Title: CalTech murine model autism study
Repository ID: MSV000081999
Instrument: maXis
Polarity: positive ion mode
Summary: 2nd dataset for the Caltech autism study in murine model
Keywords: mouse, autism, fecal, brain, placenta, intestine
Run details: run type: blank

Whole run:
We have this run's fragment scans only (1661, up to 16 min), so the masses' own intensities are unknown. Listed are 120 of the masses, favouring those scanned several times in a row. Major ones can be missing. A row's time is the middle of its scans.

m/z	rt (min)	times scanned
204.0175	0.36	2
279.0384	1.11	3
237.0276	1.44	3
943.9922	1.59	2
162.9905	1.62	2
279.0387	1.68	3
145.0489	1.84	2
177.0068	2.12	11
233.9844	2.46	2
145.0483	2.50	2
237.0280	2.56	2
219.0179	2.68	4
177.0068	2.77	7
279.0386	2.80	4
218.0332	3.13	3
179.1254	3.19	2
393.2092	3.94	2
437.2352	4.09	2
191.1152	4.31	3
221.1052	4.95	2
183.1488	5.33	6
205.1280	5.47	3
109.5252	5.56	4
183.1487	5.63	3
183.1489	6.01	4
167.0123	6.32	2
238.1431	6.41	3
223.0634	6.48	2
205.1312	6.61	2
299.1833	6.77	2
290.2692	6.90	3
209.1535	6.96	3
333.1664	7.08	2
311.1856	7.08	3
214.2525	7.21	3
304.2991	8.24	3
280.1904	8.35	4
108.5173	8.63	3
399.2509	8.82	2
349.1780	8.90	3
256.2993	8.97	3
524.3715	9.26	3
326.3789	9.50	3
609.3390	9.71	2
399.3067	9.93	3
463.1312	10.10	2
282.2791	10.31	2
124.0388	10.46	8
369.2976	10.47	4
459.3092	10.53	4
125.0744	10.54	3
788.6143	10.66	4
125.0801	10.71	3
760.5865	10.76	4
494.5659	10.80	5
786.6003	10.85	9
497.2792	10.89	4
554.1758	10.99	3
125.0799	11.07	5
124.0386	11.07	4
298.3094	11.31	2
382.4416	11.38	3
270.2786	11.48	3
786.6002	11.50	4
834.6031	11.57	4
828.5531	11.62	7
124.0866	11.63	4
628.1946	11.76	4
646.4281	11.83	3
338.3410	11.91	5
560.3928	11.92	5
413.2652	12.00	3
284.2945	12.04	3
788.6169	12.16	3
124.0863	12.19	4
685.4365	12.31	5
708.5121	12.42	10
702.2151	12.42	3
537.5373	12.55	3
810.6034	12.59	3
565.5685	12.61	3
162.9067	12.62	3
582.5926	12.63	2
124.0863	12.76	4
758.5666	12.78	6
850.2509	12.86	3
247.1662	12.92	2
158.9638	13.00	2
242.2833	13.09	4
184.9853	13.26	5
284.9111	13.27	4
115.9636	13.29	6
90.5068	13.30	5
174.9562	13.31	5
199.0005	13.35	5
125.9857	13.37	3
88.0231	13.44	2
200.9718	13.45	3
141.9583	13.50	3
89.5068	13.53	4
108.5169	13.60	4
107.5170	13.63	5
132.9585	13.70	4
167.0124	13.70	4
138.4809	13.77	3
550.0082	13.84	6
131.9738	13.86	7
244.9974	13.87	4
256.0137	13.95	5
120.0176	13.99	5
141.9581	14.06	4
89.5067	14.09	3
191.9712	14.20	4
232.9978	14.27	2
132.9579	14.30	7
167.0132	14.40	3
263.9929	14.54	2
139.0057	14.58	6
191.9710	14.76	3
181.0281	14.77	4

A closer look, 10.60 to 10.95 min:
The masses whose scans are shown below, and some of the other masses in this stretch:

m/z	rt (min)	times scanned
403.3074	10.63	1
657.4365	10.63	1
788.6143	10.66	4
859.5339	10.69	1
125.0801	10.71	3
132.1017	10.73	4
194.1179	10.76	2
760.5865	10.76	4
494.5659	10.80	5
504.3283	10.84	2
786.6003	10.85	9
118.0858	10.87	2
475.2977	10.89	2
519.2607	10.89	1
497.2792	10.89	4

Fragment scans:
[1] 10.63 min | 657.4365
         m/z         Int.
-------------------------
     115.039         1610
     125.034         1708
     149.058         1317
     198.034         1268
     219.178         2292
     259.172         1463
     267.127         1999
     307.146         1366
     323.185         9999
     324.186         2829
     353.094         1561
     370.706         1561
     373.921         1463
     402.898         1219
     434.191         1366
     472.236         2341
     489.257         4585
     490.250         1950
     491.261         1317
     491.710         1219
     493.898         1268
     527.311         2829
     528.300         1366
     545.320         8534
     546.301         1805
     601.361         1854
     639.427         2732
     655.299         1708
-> Mass differences fit H2O to 639.427. Ranked ion formulas (unconfirmed): C31H67N2O8P2+, score 0.16.

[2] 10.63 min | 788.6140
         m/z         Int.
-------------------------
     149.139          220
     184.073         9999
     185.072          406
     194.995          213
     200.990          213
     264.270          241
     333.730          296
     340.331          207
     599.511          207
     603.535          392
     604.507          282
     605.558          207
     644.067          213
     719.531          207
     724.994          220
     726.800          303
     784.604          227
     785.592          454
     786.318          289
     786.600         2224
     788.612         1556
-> Level 3: PC 36:1 | C44H86NO8P | [M+H]+.

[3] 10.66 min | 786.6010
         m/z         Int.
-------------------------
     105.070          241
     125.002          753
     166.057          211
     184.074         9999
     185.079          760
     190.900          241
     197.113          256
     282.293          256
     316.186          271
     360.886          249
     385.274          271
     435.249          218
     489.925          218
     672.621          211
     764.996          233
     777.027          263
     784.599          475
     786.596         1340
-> phosphatidylcholine; PC 36:2; C44H84NO8P; [M+H]+. Only the total of carbons and double bonds is known.

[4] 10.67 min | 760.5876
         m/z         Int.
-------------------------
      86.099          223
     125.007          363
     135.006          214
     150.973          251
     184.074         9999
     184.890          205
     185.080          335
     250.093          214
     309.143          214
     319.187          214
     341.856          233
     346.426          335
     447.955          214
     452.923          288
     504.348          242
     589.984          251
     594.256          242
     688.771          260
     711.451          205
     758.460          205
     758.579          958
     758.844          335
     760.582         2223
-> [M+H]+ of PC 34:1, C42H82NO8P (rule-based lipid annotation).

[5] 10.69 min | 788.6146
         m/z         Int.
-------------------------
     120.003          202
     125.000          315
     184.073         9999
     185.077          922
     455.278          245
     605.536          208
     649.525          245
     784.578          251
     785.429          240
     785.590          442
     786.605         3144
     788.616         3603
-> Level 3: PC 36:1 | C44H86NO8P | [M+H]+.

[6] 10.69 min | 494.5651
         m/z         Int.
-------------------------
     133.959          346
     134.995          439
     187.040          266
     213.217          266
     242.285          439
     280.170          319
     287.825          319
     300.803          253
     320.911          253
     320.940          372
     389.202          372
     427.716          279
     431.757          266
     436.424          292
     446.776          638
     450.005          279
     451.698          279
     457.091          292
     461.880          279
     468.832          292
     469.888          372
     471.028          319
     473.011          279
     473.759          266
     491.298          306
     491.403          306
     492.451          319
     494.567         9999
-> Tentative composition C34H72N+.

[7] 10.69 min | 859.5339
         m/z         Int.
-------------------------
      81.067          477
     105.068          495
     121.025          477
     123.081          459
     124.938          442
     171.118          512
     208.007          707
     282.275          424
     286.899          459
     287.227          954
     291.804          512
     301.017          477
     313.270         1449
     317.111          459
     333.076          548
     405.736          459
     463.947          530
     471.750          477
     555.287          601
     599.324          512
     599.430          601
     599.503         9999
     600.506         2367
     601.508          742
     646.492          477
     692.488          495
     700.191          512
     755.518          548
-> Ion C45H80O13P+, likely [M+H]+ of C45H79O13P; structure open. Class: Glycerophospholipids.

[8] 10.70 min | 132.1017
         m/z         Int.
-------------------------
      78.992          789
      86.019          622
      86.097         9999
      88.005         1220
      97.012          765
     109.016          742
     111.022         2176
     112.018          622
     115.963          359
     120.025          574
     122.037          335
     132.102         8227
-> Mass differences fit CH2O2 to 86.097. [M+H]+ of C6H13NO2; a weak lead is Leucine, CC(C)CC(N)C(=O)O or something close to it. Class: Carboxylic acids and derivatives. A better scan would help confirm this.

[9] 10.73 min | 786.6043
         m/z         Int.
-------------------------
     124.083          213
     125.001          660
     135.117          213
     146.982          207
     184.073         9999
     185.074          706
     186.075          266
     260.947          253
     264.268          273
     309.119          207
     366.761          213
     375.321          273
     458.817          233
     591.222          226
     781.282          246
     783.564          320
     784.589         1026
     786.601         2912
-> Composition C44H85NO8P+; not identified further.

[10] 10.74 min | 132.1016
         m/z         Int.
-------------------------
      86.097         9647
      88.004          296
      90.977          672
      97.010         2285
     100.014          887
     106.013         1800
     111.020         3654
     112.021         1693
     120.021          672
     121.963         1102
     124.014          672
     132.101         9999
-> Mass differences fit CH2O2 to 86.097. [M+H]+ of C6H13NO2; a weak lead is Leucine, CC(C)CC(N)C(=O)O or something close to it.

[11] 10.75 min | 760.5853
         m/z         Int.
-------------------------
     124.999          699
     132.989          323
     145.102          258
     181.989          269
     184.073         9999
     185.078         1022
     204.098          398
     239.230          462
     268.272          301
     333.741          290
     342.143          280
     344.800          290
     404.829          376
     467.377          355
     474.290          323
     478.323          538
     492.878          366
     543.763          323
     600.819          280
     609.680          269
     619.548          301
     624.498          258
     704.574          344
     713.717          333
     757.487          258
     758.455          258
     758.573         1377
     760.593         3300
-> Lipid: PC 34:1 (C42H82NO8P, [M+H]+).

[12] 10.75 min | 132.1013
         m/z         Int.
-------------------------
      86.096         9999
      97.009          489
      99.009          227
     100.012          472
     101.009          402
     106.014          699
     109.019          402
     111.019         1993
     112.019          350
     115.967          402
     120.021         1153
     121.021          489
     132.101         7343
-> Mass differences fit CH2O2 to 86.096. [M+H]+ of C6H13NO2; a weak lead is Leucine, CC(C)CC(N)C(=O)O or something close to it.

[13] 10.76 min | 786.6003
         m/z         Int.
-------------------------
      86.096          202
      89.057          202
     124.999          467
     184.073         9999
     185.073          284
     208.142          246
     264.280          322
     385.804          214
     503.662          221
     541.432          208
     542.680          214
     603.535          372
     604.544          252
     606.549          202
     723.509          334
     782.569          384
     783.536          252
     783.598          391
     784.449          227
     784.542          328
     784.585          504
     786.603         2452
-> PC 36:2, C44H84NO8P, [M+H]+; phosphatidylcholine by its class-specific fragments.

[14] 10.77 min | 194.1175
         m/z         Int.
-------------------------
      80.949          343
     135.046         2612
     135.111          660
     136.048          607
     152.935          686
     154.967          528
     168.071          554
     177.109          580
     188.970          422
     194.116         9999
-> Tentative composition C11H16NO2+.

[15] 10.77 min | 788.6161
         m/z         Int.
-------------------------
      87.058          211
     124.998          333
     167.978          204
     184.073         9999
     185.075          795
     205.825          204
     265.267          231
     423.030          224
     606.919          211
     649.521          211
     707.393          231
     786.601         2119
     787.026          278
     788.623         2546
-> phosphatidylcholine; PC 36:1; C44H86NO8P; [M+H]+.

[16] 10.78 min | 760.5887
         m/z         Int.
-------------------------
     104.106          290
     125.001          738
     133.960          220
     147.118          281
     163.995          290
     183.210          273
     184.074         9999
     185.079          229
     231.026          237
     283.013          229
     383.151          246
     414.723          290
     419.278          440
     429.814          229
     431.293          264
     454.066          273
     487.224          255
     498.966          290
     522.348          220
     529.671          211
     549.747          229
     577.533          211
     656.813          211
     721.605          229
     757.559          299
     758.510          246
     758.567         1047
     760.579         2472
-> Lipid: PC 34:1 (C42H82NO8P, [M+H]+).

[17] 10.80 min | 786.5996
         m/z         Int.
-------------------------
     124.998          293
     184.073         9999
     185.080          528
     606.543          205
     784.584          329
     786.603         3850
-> Level 3: PC 36:2 | C44H84NO8P | [M+H]+. Only the total of carbons and double bonds is known.

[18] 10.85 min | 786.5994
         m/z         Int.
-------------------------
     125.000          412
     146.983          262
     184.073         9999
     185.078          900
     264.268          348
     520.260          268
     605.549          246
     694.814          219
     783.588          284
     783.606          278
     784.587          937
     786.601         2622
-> Composition C44H85NO8P+; not identified further.

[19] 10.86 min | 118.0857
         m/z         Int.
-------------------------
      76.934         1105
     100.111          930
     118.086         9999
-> Tentative composition C5H12NO2+. A better scan would help confirm this.

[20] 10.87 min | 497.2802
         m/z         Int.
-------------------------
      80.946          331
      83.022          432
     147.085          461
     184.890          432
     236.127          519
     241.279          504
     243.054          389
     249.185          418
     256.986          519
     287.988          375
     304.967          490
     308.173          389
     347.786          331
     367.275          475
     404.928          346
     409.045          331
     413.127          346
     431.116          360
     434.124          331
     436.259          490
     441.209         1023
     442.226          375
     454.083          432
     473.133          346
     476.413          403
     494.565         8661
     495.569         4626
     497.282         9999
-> Tentative composition C28H43NaO4P+. This ion alone may not settle the call. Some main peaks are unassigned, so the spectrum may be mixed.

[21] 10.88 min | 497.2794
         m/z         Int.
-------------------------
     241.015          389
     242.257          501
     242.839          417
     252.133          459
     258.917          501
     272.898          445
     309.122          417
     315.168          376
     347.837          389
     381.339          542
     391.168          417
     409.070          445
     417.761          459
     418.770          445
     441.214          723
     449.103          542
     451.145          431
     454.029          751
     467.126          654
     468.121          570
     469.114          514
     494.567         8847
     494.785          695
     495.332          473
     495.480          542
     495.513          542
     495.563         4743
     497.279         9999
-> Composition C28H43NaO4P+; not identified further. This ion alone may not settle the call. Some main peaks are unassigned, so the spectrum may be mixed.

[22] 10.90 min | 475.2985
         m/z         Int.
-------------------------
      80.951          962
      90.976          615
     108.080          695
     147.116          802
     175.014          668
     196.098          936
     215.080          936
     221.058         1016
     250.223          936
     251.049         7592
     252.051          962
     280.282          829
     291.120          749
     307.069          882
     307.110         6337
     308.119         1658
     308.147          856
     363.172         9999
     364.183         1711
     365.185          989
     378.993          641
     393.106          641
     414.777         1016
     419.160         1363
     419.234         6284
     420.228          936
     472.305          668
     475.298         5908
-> Mass differences fit C4H8 to 419.234. [M+H]+ of C28H43O4P; best candidate, uncertain: bis(2,4-ditert-butylphenyl) hydrogen phosphate, CC(C)(C)c1ccc(OP(=O)(O)Oc2ccc(C(C)(C)C)cc2C(C)(C)C)c(C(C)(C)C)c1. A better scan would help confirm this.
Candidates for C28H43O4P [M+H]+, with the chance of each: 0.52 bis(2,4-ditert-butylphenyl) hydrogen phosphate, CC(C)(C)c1ccc(OP(=O)(O)Oc2ccc(C(C)(C)C)cc2C(C)(C)C)c(C(C)(C)C)c1 | 0.03 bis(3,5-ditert-butylphenyl) hydrogen phosphate, CC(C)(C)c1cc(OP(=O)(O)Oc2cc(C(C)(C)C)cc(C(C)(C)C)c2)cc(C(C)(C)C)c1 | 0.45 other

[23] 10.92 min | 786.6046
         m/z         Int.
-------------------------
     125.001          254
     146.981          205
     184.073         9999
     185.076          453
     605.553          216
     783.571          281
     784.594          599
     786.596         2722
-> Composition C44H85NO8P+; not identified further.

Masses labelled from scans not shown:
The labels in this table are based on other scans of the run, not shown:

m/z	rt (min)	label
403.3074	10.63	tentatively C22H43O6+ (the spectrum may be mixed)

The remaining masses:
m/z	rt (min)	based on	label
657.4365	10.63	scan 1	unknown
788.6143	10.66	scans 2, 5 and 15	PC 36:1, C44H86NO8P [M+H]+
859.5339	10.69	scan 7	probably C45H79O13P [M+H]+
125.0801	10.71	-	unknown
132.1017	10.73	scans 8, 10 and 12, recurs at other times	tentatively Leucine or an isomer, C6H13NO2 [M+H]+ (perhaps background, or a peak's tail)
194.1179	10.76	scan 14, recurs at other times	tentatively C11H16NO2+ (perhaps background, or a peak's tail)
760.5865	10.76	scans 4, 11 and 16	PC 34:1, C42H82NO8P [M+H]+
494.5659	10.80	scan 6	tentatively C34H72N+
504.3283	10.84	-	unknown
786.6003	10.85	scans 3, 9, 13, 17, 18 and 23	PC 36:2, C44H84NO8P [M+H]+
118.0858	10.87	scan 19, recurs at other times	tentatively C5H12NO2+ (perhaps background, or a peak's tail)
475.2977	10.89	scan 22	tentatively bis(2,4-ditert-butylphenyl) hydrogen phosphate, C28H43O4P [M+H]+, usually a lab contaminant
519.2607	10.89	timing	probably [M+2Na-H]+ of the molecule that gives 475.2977 (C28H43O4P), usually a lab contaminant
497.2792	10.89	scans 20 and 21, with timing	probably [M+Na]+ of the molecule that gives 475.2977 (C28H43O4P), usually a lab contaminant

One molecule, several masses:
- At 10.89 min, 3 masses probably come from one molecule, tentatively bis(2,4-ditert-butylphenyl) hydrogen phosphate (C28H43O4P), usually a lab contaminant: 475.2977 [M+H]+, 497.2792 [M+Na]+ and 519.2607 [M+2Na-H]+.